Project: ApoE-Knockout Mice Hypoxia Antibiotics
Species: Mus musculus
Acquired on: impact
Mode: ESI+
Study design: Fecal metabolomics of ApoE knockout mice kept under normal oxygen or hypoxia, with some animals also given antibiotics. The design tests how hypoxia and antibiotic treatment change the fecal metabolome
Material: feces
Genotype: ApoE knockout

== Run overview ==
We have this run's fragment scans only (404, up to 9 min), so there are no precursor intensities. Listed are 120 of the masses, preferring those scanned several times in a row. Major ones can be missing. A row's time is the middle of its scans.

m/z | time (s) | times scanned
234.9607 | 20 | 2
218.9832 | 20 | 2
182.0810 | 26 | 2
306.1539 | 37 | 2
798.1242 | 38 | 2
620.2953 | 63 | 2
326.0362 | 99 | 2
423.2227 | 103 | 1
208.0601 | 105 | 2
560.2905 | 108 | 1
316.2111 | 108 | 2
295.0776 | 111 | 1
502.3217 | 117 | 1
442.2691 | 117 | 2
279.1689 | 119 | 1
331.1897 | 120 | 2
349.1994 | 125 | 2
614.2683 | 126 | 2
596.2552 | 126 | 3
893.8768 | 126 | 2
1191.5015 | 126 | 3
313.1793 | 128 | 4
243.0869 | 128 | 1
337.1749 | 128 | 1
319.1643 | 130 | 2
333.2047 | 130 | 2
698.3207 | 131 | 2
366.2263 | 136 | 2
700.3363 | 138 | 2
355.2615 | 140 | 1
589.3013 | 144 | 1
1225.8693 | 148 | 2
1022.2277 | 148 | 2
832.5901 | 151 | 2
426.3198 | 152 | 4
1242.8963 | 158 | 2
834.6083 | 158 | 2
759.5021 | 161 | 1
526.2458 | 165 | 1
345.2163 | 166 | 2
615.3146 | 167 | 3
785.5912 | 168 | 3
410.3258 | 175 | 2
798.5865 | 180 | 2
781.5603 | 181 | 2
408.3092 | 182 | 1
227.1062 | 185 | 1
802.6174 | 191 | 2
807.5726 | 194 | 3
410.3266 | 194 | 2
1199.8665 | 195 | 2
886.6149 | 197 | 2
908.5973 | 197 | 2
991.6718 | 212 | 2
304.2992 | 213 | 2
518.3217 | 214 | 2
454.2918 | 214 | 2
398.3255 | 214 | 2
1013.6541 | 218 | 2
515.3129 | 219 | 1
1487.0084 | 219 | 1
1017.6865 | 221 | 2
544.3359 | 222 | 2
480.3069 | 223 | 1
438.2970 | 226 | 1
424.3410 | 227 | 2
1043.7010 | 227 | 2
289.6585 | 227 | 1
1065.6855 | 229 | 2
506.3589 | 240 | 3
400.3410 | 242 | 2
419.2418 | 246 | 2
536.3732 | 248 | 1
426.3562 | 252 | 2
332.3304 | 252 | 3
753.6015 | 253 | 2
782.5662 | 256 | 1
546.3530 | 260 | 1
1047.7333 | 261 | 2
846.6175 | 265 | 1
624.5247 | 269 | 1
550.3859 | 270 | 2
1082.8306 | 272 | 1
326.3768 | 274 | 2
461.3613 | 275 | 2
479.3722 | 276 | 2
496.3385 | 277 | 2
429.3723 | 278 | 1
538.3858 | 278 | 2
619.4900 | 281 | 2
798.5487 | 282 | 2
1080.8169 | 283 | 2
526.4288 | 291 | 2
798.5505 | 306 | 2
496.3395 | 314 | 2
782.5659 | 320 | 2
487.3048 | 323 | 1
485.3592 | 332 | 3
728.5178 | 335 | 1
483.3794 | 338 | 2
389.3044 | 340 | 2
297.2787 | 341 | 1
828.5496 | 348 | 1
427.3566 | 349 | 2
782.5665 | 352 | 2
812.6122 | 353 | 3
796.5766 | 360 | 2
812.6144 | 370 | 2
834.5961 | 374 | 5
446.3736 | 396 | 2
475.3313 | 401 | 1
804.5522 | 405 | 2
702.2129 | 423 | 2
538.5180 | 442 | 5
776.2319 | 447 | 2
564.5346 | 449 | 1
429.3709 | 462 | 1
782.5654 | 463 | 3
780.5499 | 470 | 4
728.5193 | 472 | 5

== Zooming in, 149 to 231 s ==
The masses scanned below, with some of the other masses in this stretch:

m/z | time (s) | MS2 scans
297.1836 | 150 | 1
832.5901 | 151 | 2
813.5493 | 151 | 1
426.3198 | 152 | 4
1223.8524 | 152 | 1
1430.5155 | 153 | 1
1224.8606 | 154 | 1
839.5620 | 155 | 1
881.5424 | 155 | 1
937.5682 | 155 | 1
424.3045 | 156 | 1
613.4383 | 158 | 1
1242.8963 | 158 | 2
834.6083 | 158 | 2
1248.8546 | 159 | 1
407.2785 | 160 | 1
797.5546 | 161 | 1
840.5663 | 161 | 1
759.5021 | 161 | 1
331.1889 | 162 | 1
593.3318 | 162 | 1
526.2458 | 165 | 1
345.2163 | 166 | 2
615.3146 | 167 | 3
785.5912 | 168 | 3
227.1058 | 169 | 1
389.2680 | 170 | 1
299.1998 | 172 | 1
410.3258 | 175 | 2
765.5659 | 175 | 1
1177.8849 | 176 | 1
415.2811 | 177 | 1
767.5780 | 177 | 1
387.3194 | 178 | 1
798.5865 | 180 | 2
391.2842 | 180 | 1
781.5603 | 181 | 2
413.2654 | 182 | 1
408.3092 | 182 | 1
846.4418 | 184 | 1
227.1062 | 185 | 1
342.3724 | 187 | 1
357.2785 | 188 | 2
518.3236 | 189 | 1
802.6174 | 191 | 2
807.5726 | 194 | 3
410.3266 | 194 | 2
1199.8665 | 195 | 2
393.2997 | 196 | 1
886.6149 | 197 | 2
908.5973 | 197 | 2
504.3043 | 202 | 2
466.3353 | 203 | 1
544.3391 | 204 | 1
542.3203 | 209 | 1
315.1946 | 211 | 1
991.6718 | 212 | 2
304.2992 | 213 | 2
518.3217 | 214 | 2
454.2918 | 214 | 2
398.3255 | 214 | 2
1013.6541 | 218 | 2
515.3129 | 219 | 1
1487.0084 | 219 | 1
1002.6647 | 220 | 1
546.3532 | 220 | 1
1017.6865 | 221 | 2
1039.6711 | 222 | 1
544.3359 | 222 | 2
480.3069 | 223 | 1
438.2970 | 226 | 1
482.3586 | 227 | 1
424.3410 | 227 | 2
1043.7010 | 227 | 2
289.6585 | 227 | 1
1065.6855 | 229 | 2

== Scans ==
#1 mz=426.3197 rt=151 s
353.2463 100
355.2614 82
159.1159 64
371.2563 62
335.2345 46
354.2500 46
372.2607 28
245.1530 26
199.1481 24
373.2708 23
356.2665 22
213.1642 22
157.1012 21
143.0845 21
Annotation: The ion is C24H44NO5+.

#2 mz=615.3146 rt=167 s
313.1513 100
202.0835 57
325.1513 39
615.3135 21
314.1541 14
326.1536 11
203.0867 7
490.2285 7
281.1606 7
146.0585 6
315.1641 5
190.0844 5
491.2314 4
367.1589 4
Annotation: Likely Urobilinogen, CCC1=C(C)C(Cc2[nH]c(Cc3[nH]c(CC4NC(=O)C(C)=C4CC)c(C)c3CCC(=O)O)c(CCC(=O)O)c2C)NC1=O (C33H44N4O6, [M+Na]+). Estimated probability 0.71.
Annotated peaks:
- m/z 146.0585 C9H8NO+
- m/z 190.0844 C11H12NO2+
- m/z 202.0835 C10H13NNaO2+
- m/z 491.2314 C32H31N2O3+
- m/z 615.3135 C33H44N4NaO6+ (precursor)
Chance of each structure for C33H44N4O6 [M+Na]+:
- Urobilinogen, CCC1=C(C)C(Cc2[nH]c(Cc3[nH]c(CC4NC(=O)C(C)=C4CC)c(C)c3CCC(=O)O)c(CCC(=O)O)c2C)NC1=O 0.71
- CCC1=C(C)C(Cc2[nH]c(Cc3[nH]c(CC4NC(=O)C(CC)=C4C)c(C)c3CCC(=O)O)c(CCC(=O)O)c2C)NC1=O 0.08
- other 0.21

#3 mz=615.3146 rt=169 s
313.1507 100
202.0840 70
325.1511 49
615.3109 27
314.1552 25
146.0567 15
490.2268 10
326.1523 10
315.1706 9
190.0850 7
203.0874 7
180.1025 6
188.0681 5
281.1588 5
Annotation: Likely Urobilinogen, CCC1=C(C)C(Cc2[nH]c(Cc3[nH]c(CC4NC(=O)C(C)=C4CC)c(C)c3CCC(=O)O)c(CCC(=O)O)c2C)NC1=O (C33H44N4O6, [M+Na]+). Estimated probability 0.71.
Annotated peaks:
- m/z 146.0567 C7H9NNaO+
- m/z 188.0681 C9H11NNaO2+
- m/z 190.0850 C11H12NO2+
- m/z 490.2268 C26H33N3NaO5+
- m/z 615.3109 C33H44N4NaO6+ (precursor)
Chance of each structure for C33H44N4O6 [M+Na]+:
- Urobilinogen, CCC1=C(C)C(Cc2[nH]c(Cc3[nH]c(CC4NC(=O)C(C)=C4CC)c(C)c3CCC(=O)O)c(CCC(=O)O)c2C)NC1=O 0.71
- CCC1=C(C)C(Cc2[nH]c(Cc3[nH]c(CC4NC(=O)C(CC)=C4C)c(C)c3CCC(=O)O)c(CCC(=O)O)c2C)NC1=O 0.08
- other 0.21

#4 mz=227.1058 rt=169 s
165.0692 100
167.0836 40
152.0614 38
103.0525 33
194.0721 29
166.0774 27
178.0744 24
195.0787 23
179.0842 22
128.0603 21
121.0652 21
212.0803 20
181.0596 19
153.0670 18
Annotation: The ion is C15H15O2+. This scan alone may not settle the call.

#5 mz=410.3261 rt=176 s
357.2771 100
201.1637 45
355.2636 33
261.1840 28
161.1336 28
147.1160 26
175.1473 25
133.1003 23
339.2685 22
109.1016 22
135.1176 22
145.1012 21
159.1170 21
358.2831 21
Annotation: C24H44NO4+; most likely C24H40O4 as [M+NH4]+. No structure assigned. Estimated probability 0.87. Class: Steroids and steroid derivatives.
Annotated peaks:
- m/z 109.1016 C8H13+
- m/z 133.1003 C10H13+
- m/z 145.1012 C11H13+
- m/z 147.1160 C11H15+
- m/z 159.1170 C12H15+
- m/z 175.1473 C13H19+
- m/z 201.1637 C15H21+
- m/z 339.2685 C24H35O+
- m/z 357.2771 C24H37O2+
Chance of each structure for C24H40O4 [M+NH4]+:
- Hyodeoxycholic acid, CC(CCC(=O)O)C1CCC2C3CC(O)C4CC(O)CCC4(C)C3CCC12C 0.09
- CC(CCC(=O)O)C1CCC2C3CCC4CC(O)CCC4(C)C3C(O)CC12C 0.08
- Isodeoxycholic acid, CC(CCC(=O)O)C1CCC2C3C(O)CC4CCCCC4(C)C3CC(O)C12C 0.08
- 1beta,3alpha-Dihydroxy-5beta-cholan-24-oic Acid, CC(CCC(=O)O)C1CCC2C3CCC4CC(O)CC(O)C4(C)C3CCC12C 0.07
- Avideoxycholic acid, CC(CCC(=O)O)C1C(O)CC2C3CCC4CC(O)CCC4(C)C3CCC21C 0.07
- other 0.61

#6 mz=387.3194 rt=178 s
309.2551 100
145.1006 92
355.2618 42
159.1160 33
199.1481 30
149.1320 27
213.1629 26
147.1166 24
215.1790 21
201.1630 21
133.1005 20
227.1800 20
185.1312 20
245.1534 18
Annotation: Fragments with one fitting formula: 159.1160 C12H15+, 149.1320 C11H17+, 147.1166 C11H15+, 145.1006 C11H13+, 133.1005 C10H13+. Formula: undetermined. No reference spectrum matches.

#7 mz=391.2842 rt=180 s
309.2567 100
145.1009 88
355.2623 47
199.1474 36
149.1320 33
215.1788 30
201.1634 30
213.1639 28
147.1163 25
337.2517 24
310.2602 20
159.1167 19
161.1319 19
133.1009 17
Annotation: [M+H]+, C24H38O4, CC(CCC(=O)O)C1CCC2C3CCC4CC(O)CCC4(C)C3CC(=O)C12C, 12-Ketolithocholic acid [level 2].
Annotated peaks:
- m/z 133.1009 C10H13+
- m/z 145.1009 C11H13+
- m/z 147.1163 C11H15+
- m/z 149.1320 C11H17+
- m/z 159.1167 C12H15+
- m/z 161.1319 C12H17+
- m/z 199.1474 C15H19+
- m/z 201.1634 C15H21+
- m/z 213.1639 C16H21+
- m/z 215.1788 C16H23+
- m/z 309.2567 C23H33+
- m/z 337.2517 C24H33O+
- m/z 355.2623 C24H35O2+

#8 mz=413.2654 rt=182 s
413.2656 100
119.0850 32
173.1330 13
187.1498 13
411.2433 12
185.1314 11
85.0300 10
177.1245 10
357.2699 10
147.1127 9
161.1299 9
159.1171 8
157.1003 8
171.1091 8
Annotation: Appears at about the same time as scan 7, and together they fit one molecule, C24H38O4, as [M+H]+ there and [M+Na]+ here. That would make the ion C24H38NaO4+.

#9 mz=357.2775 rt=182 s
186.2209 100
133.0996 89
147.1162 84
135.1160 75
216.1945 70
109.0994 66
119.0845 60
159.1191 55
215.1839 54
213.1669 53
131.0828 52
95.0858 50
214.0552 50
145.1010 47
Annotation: Best ion formula, uncertain: C24H37O2+.

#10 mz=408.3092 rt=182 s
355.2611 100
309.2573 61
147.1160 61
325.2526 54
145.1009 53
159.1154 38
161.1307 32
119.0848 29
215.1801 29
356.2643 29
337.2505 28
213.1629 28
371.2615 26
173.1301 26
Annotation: Appears at about the same time as scan 7, and together they fit one molecule, C24H38O4, as [M+H]+ there and [M+NH4]+ here. Without that clue: Likely 7alpha-hydroxy-3-oxo-5beta-cholan-24-oate, CC(CCC(=O)O)C1CCC2C3C(O)CC4CC(=O)CCC4(C)C3CCC12C or a close isomer (C24H38O4, [M+NH4]+). This scan alone may not settle the call. Estimated probability 0.77.
Annotated peaks:
- m/z 119.0848 C9H11+
- m/z 145.1009 C11H13+
- m/z 147.1160 C11H15+
- m/z 159.1154 C12H15+
- m/z 161.1307 C12H17+
- m/z 213.1629 C16H21+
- m/z 309.2573 C23H33+
- m/z 325.2526 C23H33O+
- m/z 337.2505 C24H33O+
- m/z 355.2611 C24H35O2+
Chance of each structure for C24H38O4 [M+NH4]+:
- 7alpha-hydroxy-3-oxo-5beta-cholan-24-oate, CC(CCC(=O)O)C1CCC2C3C(O)CC4CC(=O)CCC4(C)C3CCC12C 0.35
- CC(CCC(=O)O)C1CCC2C3CC(=O)C4CC(O)CCC4(C)C3CCC12C 0.11
- 3alpha,12beta-Dihydroxy-5beta-chol-9(11)-en-24-oic Acid, CC(CCC(=O)O)C1CCC2C3CCC4CC(O)CCC4(C)C3=CC(O)C12C 0.07
- 3beta-Hydroxy-11-oxo-5beta-cholan-24-oic Acid, CC(CCC(=O)O)C1CCC2C3CCC4CC(O)CCC4(C)C3C(=O)CC12C 0.04
- other 0.43

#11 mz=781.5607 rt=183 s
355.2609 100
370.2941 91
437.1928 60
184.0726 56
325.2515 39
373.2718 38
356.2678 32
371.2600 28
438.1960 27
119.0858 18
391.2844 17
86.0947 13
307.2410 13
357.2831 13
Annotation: Comes out with scan 7, and together they fit one molecule, C24H38O4, as [M+H]+ there and [2M+H]+ here. Going by this scan only: Fragments with one fitting formula: 119.0858 C9H11+. Formula: undetermined. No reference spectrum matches.

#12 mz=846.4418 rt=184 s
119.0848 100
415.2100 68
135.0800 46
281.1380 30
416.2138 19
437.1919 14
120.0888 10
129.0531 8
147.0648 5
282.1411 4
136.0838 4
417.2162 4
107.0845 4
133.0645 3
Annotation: Best ion formula, uncertain: C48H64NO12+. Another ion of the same compound would help confirm this. Estimated probability 0.68.
Annotated peaks:
- m/z 119.0848 C9H11+
- m/z 129.0531 C6H9O3+
- m/z 135.0800 C9H11O+
- m/z 147.0648 C6H11O4+
- m/z 281.1380 C15H21O5+
- m/z 415.2100 C24H31O6+
- m/z 437.1919 C26H29O6+

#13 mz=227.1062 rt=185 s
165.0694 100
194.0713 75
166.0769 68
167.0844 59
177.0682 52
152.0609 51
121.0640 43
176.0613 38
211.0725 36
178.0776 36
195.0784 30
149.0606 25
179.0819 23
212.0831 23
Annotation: [M+H]+ of C15H14O2; best candidate, uncertain: Pinosylvin methyl ether, COc1cc(O)cc(C=Cc2ccccc2)c1. Estimated probability 0.62.
Annotated peaks:
- m/z 121.0640 C8H9O+
- m/z 152.0609 C12H8+•
- m/z 165.0694 C13H9+
- m/z 166.0769 C13H10+•
- m/z 167.0844 C13H11+
- m/z 176.0613 C14H8+•
- m/z 177.0682 C14H9+
- m/z 178.0776 C14H10+•
- m/z 194.0713 C14H10O+•
- m/z 195.0784 C14H11O+
- m/z 212.0831 C14H12O2+•
Chance of each structure for C15H14O2 [M+H]+:
- Pinosylvin methyl ether, COc1cc(O)cc(C=Cc2ccccc2)c1 0.62
- 5-methoxy-2-[(E)-2-phenylethenyl]phenol, COc1ccc(C=Cc2ccccc2)c(O)c1 0.06
- other 0.32

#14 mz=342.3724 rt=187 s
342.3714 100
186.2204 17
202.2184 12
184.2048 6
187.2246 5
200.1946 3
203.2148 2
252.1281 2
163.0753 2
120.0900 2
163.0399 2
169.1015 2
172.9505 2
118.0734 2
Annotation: Best ion formula, uncertain: C22H48NO+. This scan alone may not settle the call.

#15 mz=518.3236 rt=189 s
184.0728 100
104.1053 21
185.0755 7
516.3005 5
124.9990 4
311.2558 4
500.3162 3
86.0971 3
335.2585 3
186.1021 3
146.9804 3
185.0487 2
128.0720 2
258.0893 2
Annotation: A weak lead: LPC 18:3, C26H48NO7P, [M+H]+. This scan alone may not settle the call. Estimated probability 0.52.
Annotated peaks:
- m/z 124.9990 C2H6O4P+
- m/z 184.0728 C5H15NO4P+

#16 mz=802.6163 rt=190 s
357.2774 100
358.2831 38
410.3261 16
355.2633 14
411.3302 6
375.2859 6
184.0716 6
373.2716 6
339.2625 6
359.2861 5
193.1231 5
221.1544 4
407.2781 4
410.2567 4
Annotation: Likely ChenoDeoxyCholic acid, CC(CCC(=O)O)C1CCC2C3C(O)CC4CC(O)CCC4(C)C3CCC12C or a close isomer (C24H40O4, [2M+NH4]+). Another ion of the same compound would help confirm this. Estimated probability 0.74.
Annotated peaks:
- m/z 355.2633 C24H35O2+
- m/z 357.2774 C24H37O2+
- m/z 373.2716 C24H37O3+
- m/z 375.2859 C24H39O3+
- m/z 410.3261 C24H44NO4+

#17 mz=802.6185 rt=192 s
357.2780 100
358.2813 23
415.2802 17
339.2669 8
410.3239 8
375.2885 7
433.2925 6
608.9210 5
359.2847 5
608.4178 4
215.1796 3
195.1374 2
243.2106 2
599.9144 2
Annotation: Likely ChenoDeoxyCholic acid, CC(CCC(=O)O)C1CCC2C3C(O)CC4CC(O)CCC4(C)C3CCC12C or a close isomer (C24H40O4, [2M+NH4]+). Estimated probability 0.75. Class: Steroids and steroid derivatives. Another ion of the same compound would help confirm this.
Annotated peaks:
- m/z 339.2669 C24H35O+
- m/z 357.2780 C24H37O2+
- m/z 375.2885 C24H39O3+
- m/z 410.3239 C24H44NO4+
- m/z 415.2802 C26H39O4+
- m/z 433.2925 C26H41O5+

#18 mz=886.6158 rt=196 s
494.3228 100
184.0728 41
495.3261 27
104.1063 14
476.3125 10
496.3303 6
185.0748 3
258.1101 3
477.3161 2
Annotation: Best ion formula, uncertain: C48H89NO11P+. This scan alone may not settle the call. Estimated probability 0.75.
Annotated peaks:
- m/z 104.1063 C5H14NO+
- m/z 184.0728 C5H15NO4P+
- m/z 494.3228 C24H49NO7P+

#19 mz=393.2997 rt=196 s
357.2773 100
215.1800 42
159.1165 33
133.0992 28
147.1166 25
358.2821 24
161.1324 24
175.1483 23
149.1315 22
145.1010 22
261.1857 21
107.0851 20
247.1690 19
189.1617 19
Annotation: Tentatively Deoxycholic acid, CC(CCC(=O)O)C1CCC2C3CCC4CC(O)CCC4(C)C3CC(O)C12C or a related isomer (C24H40O4, [M+H]+). Estimated probability 0.68. Class: Steroids and steroid derivatives.
Annotated peaks:
- m/z 107.0851 C8H11+
- m/z 145.1010 C11H13+
- m/z 147.1166 C11H15+
- m/z 149.1315 C11H17+
- m/z 159.1165 C12H15+
- m/z 161.1324 C12H17+
- m/z 175.1483 C13H19+
- m/z 247.1690 C16H23O2+
- m/z 357.2773 C24H37O2+
Chance of each structure for C24H40O4 [M+H]+:
- Deoxycholic acid, CC(CCC(=O)O)C1CCC2C3CCC4CC(O)CCC4(C)C3CC(O)C12C 0.37
- Hyodeoxycholic acid, CC(CCC(=O)O)C1CCC2C3CC(O)C4CC(O)CCC4(C)C3CCC12C 0.11
- ChenoDeoxyCholic acid, CC(CCC(=O)O)C1CCC2C3C(O)CC4CC(O)CCC4(C)C3CCC12C 0.11
- CC(CCC(=O)O)C1CCC2C3CCC4CC(O)CCC4(C)C3C(O)CC12C 0.04
- other 0.37

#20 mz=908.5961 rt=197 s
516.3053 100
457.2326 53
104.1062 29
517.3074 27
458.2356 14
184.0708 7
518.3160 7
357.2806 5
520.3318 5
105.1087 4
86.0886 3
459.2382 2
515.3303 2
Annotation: Best ion formula, uncertain: C48H88NNaO11P+. Another ion of the same compound would help confirm this. Estimated probability 0.74.
Annotated peaks:
- m/z 104.1062 C5H14NO+
- m/z 520.3318 C24H52NNaO7P+

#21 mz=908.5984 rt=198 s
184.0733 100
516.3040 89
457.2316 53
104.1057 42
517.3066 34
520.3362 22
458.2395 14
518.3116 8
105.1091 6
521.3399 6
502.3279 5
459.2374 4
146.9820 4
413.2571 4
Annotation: Best ion formula, uncertain: C48H88NNaO11P+. Another ion of the same compound would help confirm this. Estimated probability 0.75.
Annotated peaks:
- m/z 104.1057 C5H14NO+
- m/z 146.9820 C2H5NaO4P+
- m/z 458.2395 C24H38NNaO4P+
- m/z 502.3279 C26H49NO6P+

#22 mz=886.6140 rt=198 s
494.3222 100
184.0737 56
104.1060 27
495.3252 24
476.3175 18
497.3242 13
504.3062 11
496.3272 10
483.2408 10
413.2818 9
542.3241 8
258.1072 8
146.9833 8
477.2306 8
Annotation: Best ion formula, uncertain: C48H89NO11P+. Estimated probability 0.76.
Annotated peaks:
- m/z 104.1060 C5H14NO+
- m/z 146.9833 C4H4O4P+
- m/z 494.3222 C24H49NO7P+
- m/z 504.3062 C25H47NO7P+
- m/z 542.3241 C28H49NO7P+

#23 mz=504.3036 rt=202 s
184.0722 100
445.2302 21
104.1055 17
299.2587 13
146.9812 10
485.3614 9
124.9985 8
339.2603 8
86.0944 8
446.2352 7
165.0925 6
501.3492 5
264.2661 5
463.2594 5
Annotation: Best ion formula, uncertain: C23H48NNaO7P+. Estimated probability 0.61. Class: Glycerophospholipids.
Annotated peaks:
- m/z 104.1055 C5H14NO+
- m/z 146.9812 C2H5NaO4P+
- m/z 445.2302 C20H39NaO7P+

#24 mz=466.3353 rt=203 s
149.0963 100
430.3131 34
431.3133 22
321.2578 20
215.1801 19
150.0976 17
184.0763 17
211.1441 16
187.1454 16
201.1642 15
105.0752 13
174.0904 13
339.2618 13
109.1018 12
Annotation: Best ion formula, uncertain: C27H48NO3S+. This scan alone may not settle the call.

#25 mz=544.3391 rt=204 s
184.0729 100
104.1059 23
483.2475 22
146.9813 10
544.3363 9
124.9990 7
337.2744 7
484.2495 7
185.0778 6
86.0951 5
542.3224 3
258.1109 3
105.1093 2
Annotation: Likely the lipid LPC 20:4 (C28H50NO7P, [M+H]+). Estimated probability 0.73.
Annotated peaks:
- m/z 86.0951 C5H12N+
- m/z 104.1059 C5H14NO+
- m/z 124.9990 C2H6O4P+
- m/z 184.0729 C5H15NO4P+
- m/z 544.3363 C28H51NO7P+ (precursor)

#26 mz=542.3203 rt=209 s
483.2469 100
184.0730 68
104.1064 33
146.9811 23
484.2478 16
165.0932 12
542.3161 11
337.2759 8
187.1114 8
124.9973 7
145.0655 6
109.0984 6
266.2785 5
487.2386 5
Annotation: Likely the lipid LPC 18:2 (C26H50NO7P, [M+Na]+). Estimated probability 0.76.
Annotated peaks:
- m/z 104.1064 C5H14NO+
- m/z 146.9811 C2H5NaO4P+
- m/z 187.1114 C13H15O+
- m/z 483.2469 C23H41NaO7P+
- m/z 542.3161 C26H50NNaO7P+ (precursor)

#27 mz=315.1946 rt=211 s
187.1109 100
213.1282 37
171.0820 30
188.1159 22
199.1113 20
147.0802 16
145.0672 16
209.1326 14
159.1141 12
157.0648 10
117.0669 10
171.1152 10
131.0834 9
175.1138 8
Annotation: Tentatively CC(C)c1ccc2c(c1)C(=O)CC1C(C)(C(=O)O)CCCC21C or a related isomer (C20H26O3, [M+H]+). This scan alone may not settle the call. Estimated probability 0.52.
Annotated peaks:
- m/z 147.0802 C10H11O+
- m/z 157.0648 C11H9O+
- m/z 171.1152 C13H15+
- m/z 187.1109 C13H15O+
- m/z 199.1113 C14H15O+
- m/z 209.1326 C16H17+
Chance of each structure for C20H26O3 [M+H]+:
- CC(C)c1ccc2c(c1)C(=O)CC1C(C)(C(=O)O)CCCC21C 0.42
- CCc1c(C)ccc2c1C(=O)CC1C(C)(C(=O)O)CCCC21C 0.04
- other 0.54

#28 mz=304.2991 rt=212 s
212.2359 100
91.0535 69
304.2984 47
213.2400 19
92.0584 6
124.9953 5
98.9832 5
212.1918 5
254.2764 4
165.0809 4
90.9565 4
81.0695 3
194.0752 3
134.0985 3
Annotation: The ion is C21H38N+. Estimated probability 0.98. Class: Benzene and substituted derivatives. This scan alone may not settle the call.
Annotated peaks:
- m/z 91.0535 C7H7+
- m/z 212.2359 C14H30N+
- m/z 304.2984 C21H38N+ (precursor)

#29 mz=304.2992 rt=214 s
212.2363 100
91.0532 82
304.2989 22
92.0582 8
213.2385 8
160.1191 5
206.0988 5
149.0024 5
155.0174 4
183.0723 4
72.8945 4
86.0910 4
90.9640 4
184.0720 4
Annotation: Tentatively Benzododecinium, CCCCCCCCCCCC[N+](C)(C)Cc1ccccc1 or a related isomer (C21H38N, [M]+). This scan alone may not settle the call. Estimated probability 0.54.
Annotated peaks:
- m/z 91.0532 C7H7+
- m/z 212.2363 C14H30N+
- m/z 304.2989 C21H38N+ (precursor)

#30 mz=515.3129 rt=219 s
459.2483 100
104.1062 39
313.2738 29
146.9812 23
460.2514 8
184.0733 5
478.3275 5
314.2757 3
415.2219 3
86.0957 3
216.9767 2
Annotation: Losses from the precursor: C4H8 to 459.2483. Fragments with one fitting formula: 104.1062 C5H14NO+. Formula: undetermined. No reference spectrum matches.

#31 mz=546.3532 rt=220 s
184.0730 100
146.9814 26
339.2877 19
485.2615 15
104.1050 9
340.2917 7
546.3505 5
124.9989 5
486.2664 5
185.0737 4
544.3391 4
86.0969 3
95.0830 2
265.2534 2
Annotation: A weak lead: LPC 20:3, C28H52NO7P, [M+H]+. Estimated probability 0.70.
Annotated peaks:
- m/z 124.9989 C2H6O4P+
- m/z 184.0730 C5H15NO4P+
- m/z 339.2877 C21H39O3+
- m/z 546.3505 C28H53NO7P+ (precursor)

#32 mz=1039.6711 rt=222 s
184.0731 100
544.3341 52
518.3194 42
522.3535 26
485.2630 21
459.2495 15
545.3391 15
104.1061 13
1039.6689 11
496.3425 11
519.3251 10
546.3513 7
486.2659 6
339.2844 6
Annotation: Likely the lipid LPC 18:2 (C26H50NO7P, [2M+H]+). Another ion of the same compound would help confirm this. Estimated probability 0.83.
Annotated peaks:
- m/z 104.1061 C5H14NO+
- m/z 184.0731 C5H15NO4P+
- m/z 1039.6689 C52H101N2O14P2+ (precursor)

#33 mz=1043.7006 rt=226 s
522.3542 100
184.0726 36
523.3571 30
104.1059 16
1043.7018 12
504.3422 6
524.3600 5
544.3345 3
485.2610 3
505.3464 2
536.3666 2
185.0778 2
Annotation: The ion is C52H105N2O14P2+. Much of the strong signal is not assigned to this ion.

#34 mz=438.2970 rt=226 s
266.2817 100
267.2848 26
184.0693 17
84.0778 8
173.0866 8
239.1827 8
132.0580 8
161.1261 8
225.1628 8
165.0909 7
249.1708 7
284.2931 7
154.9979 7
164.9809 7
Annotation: A weak lead: LPE O-16:1, C21H44NO6P, [M+H]+. Estimated probability 0.59.
Annotated peaks:
- m/z 165.0909 C10H13O2+
- m/z 225.1628 C17H21+
- m/z 266.2817 C18H36N+
- m/z 284.2931 C18H38NO+

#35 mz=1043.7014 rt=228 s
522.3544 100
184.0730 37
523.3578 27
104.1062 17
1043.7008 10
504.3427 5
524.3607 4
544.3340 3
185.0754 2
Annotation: The ion is C52H105N2O14P2+. Much of the strong signal is not assigned to this ion.

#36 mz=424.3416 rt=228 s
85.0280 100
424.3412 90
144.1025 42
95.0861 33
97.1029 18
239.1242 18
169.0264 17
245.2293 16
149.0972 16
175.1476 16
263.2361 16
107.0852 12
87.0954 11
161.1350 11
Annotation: The ion is C25H46NO4+.

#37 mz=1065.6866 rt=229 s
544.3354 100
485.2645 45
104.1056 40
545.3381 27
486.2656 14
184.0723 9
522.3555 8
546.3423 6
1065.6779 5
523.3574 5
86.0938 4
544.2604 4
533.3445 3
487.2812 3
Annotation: The ion is C52H104N2NaO14P2+. Much of the strong signal is not assigned to this ion.

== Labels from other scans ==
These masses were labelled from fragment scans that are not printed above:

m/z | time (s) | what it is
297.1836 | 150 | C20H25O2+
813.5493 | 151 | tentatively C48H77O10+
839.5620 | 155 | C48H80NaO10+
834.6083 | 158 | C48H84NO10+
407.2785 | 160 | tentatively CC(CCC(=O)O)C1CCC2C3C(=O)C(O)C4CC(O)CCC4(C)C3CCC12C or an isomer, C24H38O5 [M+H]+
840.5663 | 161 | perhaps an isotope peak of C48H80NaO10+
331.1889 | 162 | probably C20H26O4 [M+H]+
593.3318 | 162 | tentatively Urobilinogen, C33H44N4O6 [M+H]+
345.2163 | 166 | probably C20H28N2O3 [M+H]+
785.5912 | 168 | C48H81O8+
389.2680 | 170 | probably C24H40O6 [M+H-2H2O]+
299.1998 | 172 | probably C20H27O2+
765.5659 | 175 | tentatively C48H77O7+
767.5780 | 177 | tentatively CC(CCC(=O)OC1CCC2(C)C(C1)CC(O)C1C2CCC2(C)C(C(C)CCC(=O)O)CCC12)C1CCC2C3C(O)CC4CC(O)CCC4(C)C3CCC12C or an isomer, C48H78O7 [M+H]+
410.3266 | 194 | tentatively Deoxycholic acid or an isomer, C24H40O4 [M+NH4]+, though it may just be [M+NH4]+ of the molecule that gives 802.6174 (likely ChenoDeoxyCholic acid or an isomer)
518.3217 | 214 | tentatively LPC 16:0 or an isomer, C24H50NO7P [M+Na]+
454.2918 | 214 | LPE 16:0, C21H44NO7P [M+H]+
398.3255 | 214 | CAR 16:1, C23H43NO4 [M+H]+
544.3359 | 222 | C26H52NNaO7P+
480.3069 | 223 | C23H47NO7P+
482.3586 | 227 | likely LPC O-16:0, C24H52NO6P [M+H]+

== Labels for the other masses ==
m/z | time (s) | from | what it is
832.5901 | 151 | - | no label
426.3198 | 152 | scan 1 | probably C24H44NO5+
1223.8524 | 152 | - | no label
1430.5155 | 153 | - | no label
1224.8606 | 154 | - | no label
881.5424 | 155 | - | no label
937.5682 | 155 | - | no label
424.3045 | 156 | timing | probably [M+NH4]+ of the molecule that gives 407.2785 (C24H38O5)
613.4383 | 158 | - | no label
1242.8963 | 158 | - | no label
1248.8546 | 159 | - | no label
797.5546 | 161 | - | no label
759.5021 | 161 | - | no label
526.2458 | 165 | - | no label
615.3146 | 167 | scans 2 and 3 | likely Urobilinogen, C33H44N4O6 [M+Na]+
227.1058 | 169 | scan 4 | probably C15H15O2+
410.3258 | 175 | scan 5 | probably C24H40O4 [M+NH4]+
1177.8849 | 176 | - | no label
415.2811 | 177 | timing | probably [M+Na]+ of the molecule that gives 410.3258 (C24H40O4)
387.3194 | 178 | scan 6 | no label
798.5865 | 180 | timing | probably [2M+NH4]+ of the molecule that gives 391.2842 (putatively 12-Ketolithocholic acid)
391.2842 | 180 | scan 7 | putatively 12-Ketolithocholic acid, C24H38O4 [M+H]+
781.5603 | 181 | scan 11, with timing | probably [2M+H]+ of the molecule that gives 391.2842 (putatively 12-Ketolithocholic acid)
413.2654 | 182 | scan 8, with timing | probably [M+Na]+ of the molecule that gives 391.2842 (putatively 12-Ketolithocholic acid)
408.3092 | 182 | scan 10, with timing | likely 7alpha-hydroxy-3-oxo-5beta-cholan-24-oate or an isomer, C24H38O4 [M+NH4]+, though it may just be [M+NH4]+ of the molecule that gives 391.2842 (putatively 12-Ketolithocholic acid)
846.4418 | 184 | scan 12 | tentatively C48H64NO12+
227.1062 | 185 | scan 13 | tentatively Pinosylvin methyl ether, C15H14O2 [M+H]+
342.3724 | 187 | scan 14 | tentatively C22H48NO+
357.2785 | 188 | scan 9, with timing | probably [M+H-2H2O]+ of the molecule that gives 802.6174 (likely ChenoDeoxyCholic acid or an isomer)
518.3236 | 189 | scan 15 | tentatively LPC 18:3, C26H48NO7P [M+H]+
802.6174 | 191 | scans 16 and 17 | likely ChenoDeoxyCholic acid or an isomer, C24H40O4 [2M+NH4]+
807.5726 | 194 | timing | probably [2M+Na]+ of the molecule that gives 802.6174 (likely ChenoDeoxyCholic acid or an isomer)
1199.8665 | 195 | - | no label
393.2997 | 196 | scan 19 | tentatively Deoxycholic acid or an isomer, C24H40O4 [M+H]+
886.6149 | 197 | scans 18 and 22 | tentatively C48H89NO11P+
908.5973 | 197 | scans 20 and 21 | tentatively C48H88NNaO11P+
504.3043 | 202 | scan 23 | tentatively C23H48NNaO7P+
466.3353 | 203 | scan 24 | tentatively C27H48NO3S+
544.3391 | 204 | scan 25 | likely LPC 20:4, C28H50NO7P [M+H]+
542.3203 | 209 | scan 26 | likely LPC 18:2, C26H50NO7P [M+Na]+
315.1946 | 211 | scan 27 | tentatively CC(C)c1ccc2c(c1)C(=O)CC1C(C)(C(=O)O)CCCC21C or an isomer, C20H26O3 [M+H]+
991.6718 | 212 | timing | probably [2M+H]+ of the molecule that gives 518.3217 (tentatively LPC 16:0 or an isomer)
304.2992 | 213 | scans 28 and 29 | tentatively Benzododecinium or an isomer, C21H38N [M]+, usually a lab contaminant
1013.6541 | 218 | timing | probably [2M+Na]+ of the molecule that gives 518.3217 (tentatively LPC 16:0 or an isomer)
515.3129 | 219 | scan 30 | no label
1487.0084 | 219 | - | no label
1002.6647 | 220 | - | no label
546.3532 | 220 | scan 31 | tentatively LPC 20:3, C28H52NO7P [M+H]+
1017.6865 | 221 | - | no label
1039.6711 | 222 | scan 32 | likely LPC 18:2, C26H50NO7P [2M+H]+
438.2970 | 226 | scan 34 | tentatively LPE O-16:1, C21H44NO6P [M+H]+
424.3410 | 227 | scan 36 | probably C25H46NO4+
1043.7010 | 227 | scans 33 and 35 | probably C52H105N2O14P2+ (the spectrum may be mixed)
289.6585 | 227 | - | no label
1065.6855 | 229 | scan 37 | probably C52H104N2NaO14P2+ (the spectrum may be mixed)

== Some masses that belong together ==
- At 160 s, 2 masses probably come from one molecule, tentatively CC(CCC(=O)O)C1CCC2C3C(=O)C(O)C4CC(O)CCC4(C)C3CCC12C or an isomer (C24H38O5): 407.2785 [M+H]+ and 424.3045 [M+NH4]+.
- At 175 s, 2 masses probably come from one molecule, C24H40O4: 410.3258 [M+NH4]+ and 415.2811 [M+Na]+.
- At 180 s, 4 masses probably come from one molecule, putatively 12-Ketolithocholic acid (C24H38O4): 391.2842 [M+H]+, 413.2654 [M+Na]+, 781.5603 [2M+H]+ and 798.5865 [2M+NH4]+.
- At 191 s, 3 masses probably come from one molecule, likely ChenoDeoxyCholic acid or an isomer (C24H40O4): 802.6174 [2M+NH4]+, 357.2785 [M+H-2H2O]+ and 807.5726 [2M+Na]+.
- At 214 s, 3 masses probably come from one molecule, tentatively LPC 16:0 or an isomer (C24H50NO7P): 518.3217 [M+Na]+, 991.6718 [2M+H]+ and 1013.6541 [2M+Na]+.